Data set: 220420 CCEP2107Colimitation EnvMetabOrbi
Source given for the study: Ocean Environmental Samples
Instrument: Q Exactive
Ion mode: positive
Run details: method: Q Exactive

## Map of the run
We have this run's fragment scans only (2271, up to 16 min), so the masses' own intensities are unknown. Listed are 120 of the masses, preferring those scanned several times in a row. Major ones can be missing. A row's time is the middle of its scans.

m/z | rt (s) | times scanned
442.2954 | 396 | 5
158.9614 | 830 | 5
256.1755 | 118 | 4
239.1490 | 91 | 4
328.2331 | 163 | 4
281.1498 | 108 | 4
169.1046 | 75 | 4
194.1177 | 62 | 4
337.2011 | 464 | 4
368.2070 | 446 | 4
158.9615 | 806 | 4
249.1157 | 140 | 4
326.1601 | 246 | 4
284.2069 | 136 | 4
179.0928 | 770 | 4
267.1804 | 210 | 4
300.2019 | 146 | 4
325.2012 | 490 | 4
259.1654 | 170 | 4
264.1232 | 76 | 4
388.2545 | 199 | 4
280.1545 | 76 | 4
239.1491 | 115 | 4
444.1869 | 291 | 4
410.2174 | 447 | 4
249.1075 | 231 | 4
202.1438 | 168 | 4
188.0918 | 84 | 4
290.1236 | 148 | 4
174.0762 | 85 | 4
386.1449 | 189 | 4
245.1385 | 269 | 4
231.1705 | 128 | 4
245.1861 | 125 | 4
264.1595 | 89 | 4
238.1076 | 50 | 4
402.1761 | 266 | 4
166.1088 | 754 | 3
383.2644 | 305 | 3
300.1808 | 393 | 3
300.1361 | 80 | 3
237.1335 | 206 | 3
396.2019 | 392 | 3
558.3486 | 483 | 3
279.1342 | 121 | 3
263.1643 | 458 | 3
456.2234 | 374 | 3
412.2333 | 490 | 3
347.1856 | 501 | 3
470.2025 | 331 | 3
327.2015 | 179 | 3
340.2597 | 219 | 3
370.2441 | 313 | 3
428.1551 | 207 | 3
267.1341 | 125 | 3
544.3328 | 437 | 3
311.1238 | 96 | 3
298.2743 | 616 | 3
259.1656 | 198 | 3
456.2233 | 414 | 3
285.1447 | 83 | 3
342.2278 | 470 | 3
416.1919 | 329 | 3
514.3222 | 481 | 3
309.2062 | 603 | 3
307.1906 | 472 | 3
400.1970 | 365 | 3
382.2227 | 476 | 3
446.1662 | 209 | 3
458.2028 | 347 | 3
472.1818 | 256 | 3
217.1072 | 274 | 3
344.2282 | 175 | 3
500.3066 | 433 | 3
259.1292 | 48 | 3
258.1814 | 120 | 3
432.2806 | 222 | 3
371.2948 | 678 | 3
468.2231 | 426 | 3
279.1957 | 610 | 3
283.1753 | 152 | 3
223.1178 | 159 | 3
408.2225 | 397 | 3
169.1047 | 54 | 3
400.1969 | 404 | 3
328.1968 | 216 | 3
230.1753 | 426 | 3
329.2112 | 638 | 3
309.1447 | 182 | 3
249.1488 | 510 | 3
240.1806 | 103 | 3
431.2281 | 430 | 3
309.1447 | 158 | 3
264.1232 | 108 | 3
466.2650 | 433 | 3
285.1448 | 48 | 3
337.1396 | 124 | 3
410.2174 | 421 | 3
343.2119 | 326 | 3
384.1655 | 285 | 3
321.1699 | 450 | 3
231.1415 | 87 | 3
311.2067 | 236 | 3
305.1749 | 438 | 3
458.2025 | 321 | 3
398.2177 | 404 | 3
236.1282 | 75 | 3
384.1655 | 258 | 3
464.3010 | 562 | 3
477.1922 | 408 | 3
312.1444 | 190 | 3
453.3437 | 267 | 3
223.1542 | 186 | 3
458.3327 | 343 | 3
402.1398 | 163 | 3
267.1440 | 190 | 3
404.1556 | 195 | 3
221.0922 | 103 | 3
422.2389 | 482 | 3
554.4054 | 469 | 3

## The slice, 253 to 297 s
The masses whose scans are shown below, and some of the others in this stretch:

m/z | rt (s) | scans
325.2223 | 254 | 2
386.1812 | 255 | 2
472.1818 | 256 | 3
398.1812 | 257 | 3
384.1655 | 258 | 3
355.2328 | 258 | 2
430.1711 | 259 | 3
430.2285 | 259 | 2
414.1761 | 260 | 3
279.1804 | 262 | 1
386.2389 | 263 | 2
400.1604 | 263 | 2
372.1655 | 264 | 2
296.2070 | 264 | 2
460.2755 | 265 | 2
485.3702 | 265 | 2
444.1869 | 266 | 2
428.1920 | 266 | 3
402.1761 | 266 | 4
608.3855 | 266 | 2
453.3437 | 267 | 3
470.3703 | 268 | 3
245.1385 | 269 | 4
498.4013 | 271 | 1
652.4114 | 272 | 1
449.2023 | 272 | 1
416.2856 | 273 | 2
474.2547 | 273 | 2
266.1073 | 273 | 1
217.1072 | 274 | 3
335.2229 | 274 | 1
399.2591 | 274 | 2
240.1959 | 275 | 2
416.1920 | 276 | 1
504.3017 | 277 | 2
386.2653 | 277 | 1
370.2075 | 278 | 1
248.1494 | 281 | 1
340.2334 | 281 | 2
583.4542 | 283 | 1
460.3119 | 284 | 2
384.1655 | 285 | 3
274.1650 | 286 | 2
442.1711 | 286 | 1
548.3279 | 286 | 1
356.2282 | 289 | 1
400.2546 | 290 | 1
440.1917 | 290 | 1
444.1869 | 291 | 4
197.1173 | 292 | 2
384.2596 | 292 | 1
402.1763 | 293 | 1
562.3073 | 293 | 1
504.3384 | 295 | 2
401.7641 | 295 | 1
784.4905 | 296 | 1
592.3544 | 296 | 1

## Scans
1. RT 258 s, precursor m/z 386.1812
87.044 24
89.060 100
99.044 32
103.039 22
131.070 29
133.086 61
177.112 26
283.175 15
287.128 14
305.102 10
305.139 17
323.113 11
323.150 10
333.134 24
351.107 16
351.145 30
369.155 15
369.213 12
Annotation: Likely formula C18H24O8 ([M+NH4]+, ion C18H28NO8+).
Fragment ions: 369.155 C18H25O8+; 351.145 C18H23O7+; 333.134 C18H21O6+; 323.150 C17H23O6+; 323.113 C16H19O7+; 305.139 C17H21O5+; 305.102 C16H17O6+; 287.128 C17H19O4+; 177.112 C8H17O4+; 133.086 C6H13O3+; 131.070 C6H11O3+; 103.039 C4H7O3+; 99.044 C5H7O2+; 89.060 C4H9O2+; 87.044 C4H7O2+

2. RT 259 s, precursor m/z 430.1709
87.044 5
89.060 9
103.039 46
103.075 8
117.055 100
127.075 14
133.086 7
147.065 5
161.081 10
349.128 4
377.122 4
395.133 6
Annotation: Ion formula C19H28NO10+; adduct and structure open.
Fragment ions: 395.133 C19H23O9+; 349.128 C18H21O7+; 161.081 C7H13O4+; 147.065 C6H11O4+; 133.086 C6H13O3+; 127.075 C7H11O2+; 117.055 C5H9O3+; 103.075 C5H11O2+; 103.039 C4H7O3+; 89.060 C4H9O2+; 87.044 C4H7O2+

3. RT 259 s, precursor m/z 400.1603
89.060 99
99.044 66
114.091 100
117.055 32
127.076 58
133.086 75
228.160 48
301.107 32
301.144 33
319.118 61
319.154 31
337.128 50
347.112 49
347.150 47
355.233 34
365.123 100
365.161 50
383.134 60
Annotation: Ion formula C18H26NO9+; adduct and structure open.
Fragment ions: 383.134 C18H23O9+; 365.123 C18H21O8+; 347.112 C18H19O7+; 337.128 C17H21O7+; 319.118 C17H19O6+; 301.107 C17H17O5+; 228.160 C12H22NO3+; 133.086 C6H13O3+; 127.076 C7H11O2+; 117.055 C5H9O3+; 99.044 C5H7O2+; 89.060 C4H9O2+

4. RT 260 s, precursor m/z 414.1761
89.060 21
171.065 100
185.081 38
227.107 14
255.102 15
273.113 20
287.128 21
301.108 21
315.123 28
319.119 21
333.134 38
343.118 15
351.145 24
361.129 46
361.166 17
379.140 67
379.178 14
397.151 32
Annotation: Likely formula C19H24O9 ([M+NH4]+, ion C19H28NO9+).
Fragment ions: 397.151 C19H25O9+; 379.140 C19H23O8+; 361.129 C19H21O7+; 351.145 C18H23O7+; 343.118 C19H19O6+; 333.134 C18H21O6+; 319.119 C17H19O6+; 315.123 C18H19O5+; 301.108 C17H17O5+; 287.128 C17H19O4+; 273.113 C16H17O4+; 255.102 C16H15O3+; 227.107 C15H15O2+; 185.081 C9H13O4+; 171.065 C8H11O4+; 89.060 C4H9O2+

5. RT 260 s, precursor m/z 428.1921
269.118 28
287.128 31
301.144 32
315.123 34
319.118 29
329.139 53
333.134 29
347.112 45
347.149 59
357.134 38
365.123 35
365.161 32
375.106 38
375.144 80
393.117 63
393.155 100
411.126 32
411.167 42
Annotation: Likely formula C20H26O9 ([M+NH4]+, ion C20H30NO9+).
Fragment ions: 393.155 C20H25O8+; 375.144 C20H23O7+; 365.161 C19H25O7+; 365.123 C18H21O8+; 357.134 C20H21O6+; 347.149 C19H23O6+; 347.112 C18H19O7+; 333.134 C18H21O6+; 329.139 C19H21O5+; 319.118 C17H19O6+; 315.123 C18H19O5+; 301.144 C18H21O4+; 287.128 C17H19O4+; 269.118 C17H17O3+

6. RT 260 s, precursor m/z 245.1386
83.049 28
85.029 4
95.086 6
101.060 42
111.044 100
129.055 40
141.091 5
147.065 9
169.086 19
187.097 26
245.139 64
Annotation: Ion formula C12H21O5+; adduct and structure open.
Fragment ions: 245.139 C12H21O5+ precursor; 187.097 C9H15O4+; 169.086 C9H13O3+; 147.065 C6H11O4+; 141.091 C8H13O2+; 129.055 C6H9O3+; 111.044 C6H7O2+; 101.060 C5H9O2+; 95.086 C7H11+; 85.029 C4H5O2+; 83.049 C5H7O+

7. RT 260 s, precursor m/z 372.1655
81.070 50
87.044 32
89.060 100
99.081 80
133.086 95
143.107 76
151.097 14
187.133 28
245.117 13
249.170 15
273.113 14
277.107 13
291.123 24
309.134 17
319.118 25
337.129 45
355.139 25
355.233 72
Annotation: Likely formula C17H22O8 ([M+NH4]+, ion C17H26NO8+).
Ranked candidates for C17H22O8 [M+NH4]+: 0.17 COC(=O)C1C2(C)C(=O)OC(O)C2(C)C2(O)CCC3(C)OC(=O)CC132; 0.83 not listed
Fragment ions: 355.139 C17H23O8+; 337.129 C17H21O7+; 319.118 C17H19O6+; 309.134 C16H21O6+; 291.123 C16H19O5+; 277.107 C15H17O5+; 273.113 C16H17O4+; 245.117 C15H17O3+; 187.133 C10H19O3+; 151.097 C6H15O4+; 143.107 C8H15O2+; 133.086 C6H13O3+; 99.081 C6H11O+; 89.060 C4H9O2+; 87.044 C4H7O2+; 81.070 C6H9+

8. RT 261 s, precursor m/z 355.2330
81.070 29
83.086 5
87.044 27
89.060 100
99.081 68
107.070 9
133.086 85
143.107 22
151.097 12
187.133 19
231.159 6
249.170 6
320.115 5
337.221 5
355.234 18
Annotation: Likely formula C16H34O8 ([M+H]+, ion C16H35O8+). Class: Organooxygen compounds.
Ranked candidates for C16H34O8 [M+H]+: 0.15 CCC(CO)(COCCOCCO)COCCOCCOCCO (in silico); 0.85 not listed
Fragment ions: 355.234 C16H35O8+ precursor; 249.170 C12H25O5+; 187.133 C10H19O3+; 151.097 C6H15O4+; 143.107 C8H15O2+; 133.086 C6H13O3+; 107.070 C4H11O3+; 99.081 C6H11O+; 89.060 C4H9O2+; 87.044 C4H7O2+; 83.086 C6H11+; 81.070 C6H9+

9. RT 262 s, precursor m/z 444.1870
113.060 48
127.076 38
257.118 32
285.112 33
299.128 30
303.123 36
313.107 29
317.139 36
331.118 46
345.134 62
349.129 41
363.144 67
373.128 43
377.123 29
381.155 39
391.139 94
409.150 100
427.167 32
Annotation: Likely formula C20H26O10 ([M+NH4]+, ion C20H30NO10+).
Fragment ions: 409.150 C20H25O9+; 391.139 C20H23O8+; 381.155 C19H25O8+; 377.123 C19H21O8+; 373.128 C20H21O7+; 363.144 C19H23O7+; 349.129 C18H21O7+; 345.134 C19H21O6+; 331.118 C18H19O6+; 317.139 C18H21O5+; 313.107 C18H17O5+; 303.123 C17H19O5+; 299.128 C18H19O4+; 285.112 C17H17O4+; 127.076 C7H11O2+; 113.060 C6H9O2+

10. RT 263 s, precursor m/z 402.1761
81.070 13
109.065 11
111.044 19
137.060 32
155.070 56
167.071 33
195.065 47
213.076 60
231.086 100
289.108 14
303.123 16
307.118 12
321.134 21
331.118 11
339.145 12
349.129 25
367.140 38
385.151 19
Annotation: Likely formula C18H24O9 ([M+NH4]+, ion C18H28NO9+).
Fragment ions: 385.151 C18H25O9+; 367.140 C18H23O8+; 349.129 C18H21O7+; 339.145 C17H23O7+; 331.118 C18H19O6+; 321.134 C17H21O6+; 307.118 C16H19O6+; 303.123 C17H19O5+; 289.108 C16H17O5+; 231.086 C10H15O6+; 213.076 C10H13O5+; 195.065 C10H11O4+; 167.071 C9H11O3+; 155.070 C8H11O3+; 137.060 C8H9O2+; 111.044 C6H7O2+; 109.065 C7H9O+; 81.070 C6H9+

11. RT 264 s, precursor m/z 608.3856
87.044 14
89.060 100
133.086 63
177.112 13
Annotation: Formula C26H54O14, ion [M+NH4]+. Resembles HO-PEG13-OH (OCCOCCOCCOCCOCCOCCOCCOCCOCCOCCOCCOCCOCCO) but not peak for peak; possibly an isomer.
Fragment ions: 177.112 C8H17O4+; 133.086 C6H13O3+; 89.060 C4H9O2+; 87.044 C4H7O2+

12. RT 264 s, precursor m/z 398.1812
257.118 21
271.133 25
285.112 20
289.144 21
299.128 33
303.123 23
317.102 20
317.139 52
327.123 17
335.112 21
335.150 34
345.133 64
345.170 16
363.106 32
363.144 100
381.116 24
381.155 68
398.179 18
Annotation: Likely formula C19H24O8 ([M+NH4]+, ion C19H28NO8+).
Fragment ions: 398.179 C19H28NO8+ precursor; 381.155 C19H25O8+; 363.144 C19H23O7+; 345.133 C19H21O6+; 335.150 C18H23O6+; 335.112 C17H19O7+; 327.123 C19H19O5+; 317.139 C18H21O5+; 317.102 C17H17O6+; 303.123 C17H19O5+; 299.128 C18H19O4+; 289.144 C17H21O4+; 285.112 C17H17O4+; 271.133 C17H19O3+; 257.118 C16H17O3+

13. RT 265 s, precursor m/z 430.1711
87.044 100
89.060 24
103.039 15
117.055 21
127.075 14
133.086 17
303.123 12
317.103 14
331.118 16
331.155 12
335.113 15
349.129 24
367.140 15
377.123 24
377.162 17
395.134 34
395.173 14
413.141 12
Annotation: Likely formula C19H24O10 ([M+NH4]+, ion C19H28NO10+).
Fragment ions: 395.134 C19H23O9+; 377.123 C19H21O8+; 367.140 C18H23O8+; 349.129 C18H21O7+; 335.113 C17H19O7+; 331.118 C18H19O6+; 317.103 C17H17O6+; 303.123 C17H19O5+; 133.086 C6H13O3+; 127.075 C7H11O2+; 117.055 C5H9O3+; 103.039 C4H7O3+; 89.060 C4H9O2+; 87.044 C4H7O2+

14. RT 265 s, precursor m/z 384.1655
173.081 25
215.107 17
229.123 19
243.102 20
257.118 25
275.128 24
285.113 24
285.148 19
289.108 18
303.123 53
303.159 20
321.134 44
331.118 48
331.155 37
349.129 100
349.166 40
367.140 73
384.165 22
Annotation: Ion formula C18H26NO8+; adduct and structure open.
Fragment ions: 384.165 C18H26NO8+ precursor; 367.140 C18H23O8+; 349.129 C18H21O7+; 331.118 C18H19O6+; 321.134 C17H21O6+; 303.123 C17H19O5+; 289.108 C16H17O5+; 285.113 C17H17O4+; 275.128 C16H19O4+; 257.118 C16H17O3+; 243.102 C15H15O3+; 229.123 C15H17O2+; 215.107 C14H15O2+; 173.081 C8H13O4+

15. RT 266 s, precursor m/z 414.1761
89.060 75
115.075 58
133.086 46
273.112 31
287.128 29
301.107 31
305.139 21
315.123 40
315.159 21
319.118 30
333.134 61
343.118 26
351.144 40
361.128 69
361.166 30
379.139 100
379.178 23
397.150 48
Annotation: Likely formula C19H24O9 ([M+NH4]+, ion C19H28NO9+).
Fragment ions: 397.150 C19H25O9+; 379.139 C19H23O8+; 361.128 C19H21O7+; 351.144 C18H23O7+; 343.118 C19H19O6+; 333.134 C18H21O6+; 319.118 C17H19O6+; 315.123 C18H19O5+; 305.139 C17H21O5+; 301.107 C17H17O5+; 287.128 C17H19O4+; 273.112 C16H17O4+; 133.086 C6H13O3+; 115.075 C6H11O2+; 89.060 C4H9O2+

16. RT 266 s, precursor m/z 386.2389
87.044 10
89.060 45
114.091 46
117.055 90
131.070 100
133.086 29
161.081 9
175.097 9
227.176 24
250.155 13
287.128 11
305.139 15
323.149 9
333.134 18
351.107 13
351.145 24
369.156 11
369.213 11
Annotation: Ion formula C16H36NO9+; adduct and structure open.
Fragment ions: 369.213 C16H33O9+; 175.097 C8H15O4+; 161.081 C7H13O4+; 133.086 C6H13O3+; 131.070 C6H11O3+; 117.055 C5H9O3+; 89.060 C4H9O2+; 87.044 C4H7O2+

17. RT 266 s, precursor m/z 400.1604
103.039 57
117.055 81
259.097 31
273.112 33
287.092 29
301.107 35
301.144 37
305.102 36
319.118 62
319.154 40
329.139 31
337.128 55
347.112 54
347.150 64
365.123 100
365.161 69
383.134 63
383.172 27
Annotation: Likely formula C18H22O9 ([M+NH4]+, ion C18H26NO9+).
Fragment ions: 383.134 C18H23O9+; 365.123 C18H21O8+; 347.112 C18H19O7+; 337.128 C17H21O7+; 319.118 C17H19O6+; 305.102 C16H17O6+; 301.107 C17H17O5+; 287.092 C16H15O5+; 273.112 C16H17O4+; 259.097 C15H15O4+; 117.055 C5H9O3+; 103.039 C4H7O3+

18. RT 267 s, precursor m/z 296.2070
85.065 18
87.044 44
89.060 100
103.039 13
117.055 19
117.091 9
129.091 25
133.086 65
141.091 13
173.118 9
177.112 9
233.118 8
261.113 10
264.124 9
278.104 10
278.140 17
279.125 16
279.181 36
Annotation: Likely formula C13H26O6 ([M+NH4]+, ion C13H30NO6+).
Ranked candidates for C13H26O6 [M+NH4]+: 0.49 C=CCOCCOCCOCCOCCOCCO; 0.51 not listed
Fragment ions: 279.181 C13H27O6+; 177.112 C8H17O4+; 141.091 C8H13O2+; 133.086 C6H13O3+; 129.091 C7H13O2+; 117.091 C6H13O2+; 117.055 C5H9O3+; 103.039 C4H7O3+; 89.060 C4H9O2+; 87.044 C4H7O2+; 85.065 C5H9O+

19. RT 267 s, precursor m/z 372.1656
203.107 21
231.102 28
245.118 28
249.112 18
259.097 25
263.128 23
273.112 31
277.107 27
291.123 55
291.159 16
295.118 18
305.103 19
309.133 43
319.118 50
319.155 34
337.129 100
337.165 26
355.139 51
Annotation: Likely formula C17H22O8 ([M+NH4]+, ion C17H26NO8+).
Fragment ions: 355.139 C17H23O8+; 337.129 C17H21O7+; 319.118 C17H19O6+; 309.133 C16H21O6+; 305.103 C16H17O6+; 295.118 C15H19O6+; 291.123 C16H19O5+; 277.107 C15H17O5+; 273.112 C16H17O4+; 263.128 C15H19O4+; 259.097 C15H15O4+; 249.112 C14H17O4+; 245.118 C15H17O3+; 231.102 C14H15O3+; 203.107 C13H15O2+

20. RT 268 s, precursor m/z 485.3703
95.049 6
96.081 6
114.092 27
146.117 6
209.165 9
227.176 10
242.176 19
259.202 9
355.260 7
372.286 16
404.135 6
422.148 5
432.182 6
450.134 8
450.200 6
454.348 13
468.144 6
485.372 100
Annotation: Likely formula C25H48N4O5 ([M+H]+, ion C25H49N4O5+).
Fragment ions: 485.372 C25H49N4O5+ precursor; 372.286 C19H38N3O4+; 355.260 C19H35N2O4+; 259.202 C13H27N2O3+; 242.176 C13H24NO3+; 227.176 C12H23N2O2+; 209.165 C12H21N2O+; 146.117 C7H16NO2+; 114.092 C6H12NO+; 96.081 C6H10N+; 95.049 C6H7O+

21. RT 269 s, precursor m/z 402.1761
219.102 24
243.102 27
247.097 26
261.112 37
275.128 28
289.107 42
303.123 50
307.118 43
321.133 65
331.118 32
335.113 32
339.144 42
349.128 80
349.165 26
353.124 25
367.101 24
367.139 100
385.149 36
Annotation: Likely formula C18H24O9 ([M+NH4]+, ion C18H28NO9+).
Fragment ions: 385.149 C18H25O9+; 367.139 C18H23O8+; 353.124 C17H21O8+; 349.128 C18H21O7+; 339.144 C17H23O7+; 335.113 C17H19O7+; 331.118 C18H19O6+; 321.133 C17H21O6+; 307.118 C16H19O6+; 303.123 C17H19O5+; 289.107 C16H17O5+; 275.128 C16H19O4+; 261.112 C15H17O4+; 243.102 C15H15O3+; 219.102 C13H15O3+

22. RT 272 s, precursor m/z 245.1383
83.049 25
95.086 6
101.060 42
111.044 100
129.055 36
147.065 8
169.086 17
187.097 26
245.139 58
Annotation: Ion formula C12H21O5+; adduct and structure open.
Fragment ions: 245.139 C12H21O5+ precursor; 187.097 C9H15O4+; 169.086 C9H13O3+; 147.065 C6H11O4+; 129.055 C6H9O3+; 111.044 C6H7O2+; 101.060 C5H9O2+; 95.086 C7H11+; 83.049 C5H7O+

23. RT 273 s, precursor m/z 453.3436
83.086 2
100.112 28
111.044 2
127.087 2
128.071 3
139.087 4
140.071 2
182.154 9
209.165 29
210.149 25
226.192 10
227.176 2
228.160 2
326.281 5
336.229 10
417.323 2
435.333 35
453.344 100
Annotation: Ion formula C24H45N4O4+; adduct and structure open. Class: Lactams.
Fragment ions: 453.344 C24H45N4O4+ precursor; 435.333 C24H43N4O3+; 417.323 C24H41N4O2+; 336.229 C18H30N3O3+; 326.281 C18H36N3O2+; 228.160 C12H22NO3+; 227.176 C12H23N2O2+; 226.192 C12H24N3O+; 210.149 C12H20NO2+; 209.165 C12H21N2O+; 182.154 C11H20NO+; 140.071 C7H10NO2+; 139.087 C7H11N2O+; 128.071 C6H10NO2+; 127.087 C6H11N2O+; 111.044 C6H7O2+; 100.112 C6H14N+; 83.086 C6H11+

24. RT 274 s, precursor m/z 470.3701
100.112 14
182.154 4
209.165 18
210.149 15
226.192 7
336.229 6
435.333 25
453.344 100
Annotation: [M+NH4]+ of C24H44N4O4; best candidate, uncertain: O=C1CCCCC(=O)NCCCCCCNC(=O)CCCCC(=O)NCCCCCCN1. Class: Lactams.
Ranked candidates for C24H44N4O4 [M+NH4]+: 0.68 O=C1CCCCC(=O)NCCCCCCNC(=O)CCCCC(=O)NCCCCCCN1; 0.32 not listed
Fragment ions: 453.344 C24H45N4O4+; 435.333 C24H43N4O3+; 226.192 C12H24N3O+; 210.149 C12H20NO2+; 209.165 C12H21N2O+; 182.154 C11H20NO+; 100.112 C6H14N+

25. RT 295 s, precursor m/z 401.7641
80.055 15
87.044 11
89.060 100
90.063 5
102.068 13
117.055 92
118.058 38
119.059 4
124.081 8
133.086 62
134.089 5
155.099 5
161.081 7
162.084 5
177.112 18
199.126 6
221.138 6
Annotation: Low-mass fragments fit 161.081 C7H13O4+, 133.086 C6H13O3+, 117.055 C5H9O3+, 89.060 C4H9O2+, 87.044 C4H7O2+. Commonly read as 133.086 (polyethylene glycol unit), 89.060 (polyethylene glycol unit), though other structures fit.

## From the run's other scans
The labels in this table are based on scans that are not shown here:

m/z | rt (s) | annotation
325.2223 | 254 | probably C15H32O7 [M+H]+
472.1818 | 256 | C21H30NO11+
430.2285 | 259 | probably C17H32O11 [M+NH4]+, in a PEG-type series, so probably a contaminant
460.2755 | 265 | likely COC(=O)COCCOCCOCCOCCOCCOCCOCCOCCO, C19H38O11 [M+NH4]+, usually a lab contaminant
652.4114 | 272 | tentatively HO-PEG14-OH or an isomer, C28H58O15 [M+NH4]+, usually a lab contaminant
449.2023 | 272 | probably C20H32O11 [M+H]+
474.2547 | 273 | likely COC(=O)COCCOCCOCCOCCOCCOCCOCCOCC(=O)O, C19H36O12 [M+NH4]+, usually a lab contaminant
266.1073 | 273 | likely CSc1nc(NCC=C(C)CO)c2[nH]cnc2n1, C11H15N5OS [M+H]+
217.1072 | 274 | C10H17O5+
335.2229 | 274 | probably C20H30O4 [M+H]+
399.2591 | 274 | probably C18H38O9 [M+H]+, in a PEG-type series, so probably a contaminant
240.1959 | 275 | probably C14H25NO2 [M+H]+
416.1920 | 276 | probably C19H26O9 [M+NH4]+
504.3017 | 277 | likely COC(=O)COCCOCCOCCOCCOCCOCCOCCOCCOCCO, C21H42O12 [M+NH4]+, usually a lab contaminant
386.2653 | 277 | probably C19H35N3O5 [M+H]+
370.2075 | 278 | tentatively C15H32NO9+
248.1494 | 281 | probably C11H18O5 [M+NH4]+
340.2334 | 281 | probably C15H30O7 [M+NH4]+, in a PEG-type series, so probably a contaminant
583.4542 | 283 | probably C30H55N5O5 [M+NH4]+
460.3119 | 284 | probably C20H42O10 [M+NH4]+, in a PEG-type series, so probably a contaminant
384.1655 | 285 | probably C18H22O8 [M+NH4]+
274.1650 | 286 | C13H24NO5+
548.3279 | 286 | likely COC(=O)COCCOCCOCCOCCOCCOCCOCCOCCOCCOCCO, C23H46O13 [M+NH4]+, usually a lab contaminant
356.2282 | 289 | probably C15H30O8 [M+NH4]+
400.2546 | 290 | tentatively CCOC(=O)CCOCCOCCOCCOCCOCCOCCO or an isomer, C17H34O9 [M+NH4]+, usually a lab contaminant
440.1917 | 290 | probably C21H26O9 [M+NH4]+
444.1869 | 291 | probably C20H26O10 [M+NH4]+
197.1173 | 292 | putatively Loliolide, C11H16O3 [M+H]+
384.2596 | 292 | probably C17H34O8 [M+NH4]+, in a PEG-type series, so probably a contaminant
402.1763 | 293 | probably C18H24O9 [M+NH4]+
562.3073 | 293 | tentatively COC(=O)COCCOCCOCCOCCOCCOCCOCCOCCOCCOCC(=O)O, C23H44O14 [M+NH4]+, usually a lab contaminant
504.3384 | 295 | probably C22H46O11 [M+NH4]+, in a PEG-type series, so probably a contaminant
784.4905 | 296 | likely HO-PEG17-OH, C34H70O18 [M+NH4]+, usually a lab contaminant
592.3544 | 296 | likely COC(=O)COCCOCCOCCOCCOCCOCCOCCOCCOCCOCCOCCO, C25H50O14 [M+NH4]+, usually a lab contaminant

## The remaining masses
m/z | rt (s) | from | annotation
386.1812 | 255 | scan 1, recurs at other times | probably C18H24O8 [M+NH4]+ (perhaps background, or a peak's tail)
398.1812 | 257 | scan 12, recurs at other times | probably C19H24O8 [M+NH4]+ (perhaps background, or a peak's tail)
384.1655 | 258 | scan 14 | C18H26NO8+
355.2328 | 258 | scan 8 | probably C16H34O8 [M+H]+, in a PEG-type series, so probably a contaminant
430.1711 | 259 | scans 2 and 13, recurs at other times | probably C19H24O10 [M+NH4]+ (perhaps background, or a peak's tail)
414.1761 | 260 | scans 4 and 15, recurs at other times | probably C19H24O9 [M+NH4]+ (perhaps background, or a peak's tail)
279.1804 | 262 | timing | probably [M+H]+ of the molecule that gives 296.2070 (C13H26O6), in a PEG-type series, so probably a contaminant
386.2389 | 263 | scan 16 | C16H36NO9+, in a PEG-type series, so probably a contaminant
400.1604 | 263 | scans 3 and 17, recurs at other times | probably C18H22O9 [M+NH4]+ (perhaps background, or a peak's tail)
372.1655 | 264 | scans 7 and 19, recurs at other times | probably C17H22O8 [M+NH4]+ (perhaps background, or a peak's tail)
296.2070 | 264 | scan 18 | probably C13H26O6 [M+NH4]+, in a PEG-type series, so probably a contaminant
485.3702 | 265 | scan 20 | probably C25H48N4O5 [M+H]+
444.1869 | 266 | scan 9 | probably C20H26O10 [M+NH4]+
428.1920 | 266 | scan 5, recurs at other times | probably C20H26O9 [M+NH4]+ (perhaps background, or a peak's tail)
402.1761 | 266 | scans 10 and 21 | probably C18H24O9 [M+NH4]+
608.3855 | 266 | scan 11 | tentatively HO-PEG13-OH or an isomer, C26H54O14 [M+NH4]+, usually a lab contaminant
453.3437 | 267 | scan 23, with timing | probably [M+H]+ of the molecule that gives 470.3703 (tentatively O=C1CCCCC(=O)NCCCCCCNC(=O)CCCCC(=O)NCCCCCCN1), usually a lab contaminant
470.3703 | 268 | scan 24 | tentatively O=C1CCCCC(=O)NCCCCCCNC(=O)CCCCC(=O)NCCCCCCN1, C24H44N4O4 [M+NH4]+, usually a lab contaminant
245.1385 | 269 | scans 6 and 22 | C12H21O5+
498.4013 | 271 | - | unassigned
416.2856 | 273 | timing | probably [M+NH4]+ of the molecule that gives 399.2591 (C18H38O9), in a PEG-type series, so probably a contaminant
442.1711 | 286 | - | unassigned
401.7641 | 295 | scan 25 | unassigned

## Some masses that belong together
- At 264 s, 2 masses probably come from one molecule, C13H26O6, in a PEG-type series, so probably a contaminant: 296.2070 [M+NH4]+ and 279.1804 [M+H]+.
- At 268 s, 2 masses probably come from one molecule, tentatively O=C1CCCCC(=O)NCCCCCCNC(=O)CCCCC(=O)NCCCCCCN1 (C24H44N4O4), usually a lab contaminant: 470.3703 [M+NH4]+ and 453.3437 [M+H]+.
- At 274 s, 2 masses probably come from one molecule, C18H38O9, in a PEG-type series, so probably a contaminant: 399.2591 [M+H]+ and 416.2856 [M+NH4]+.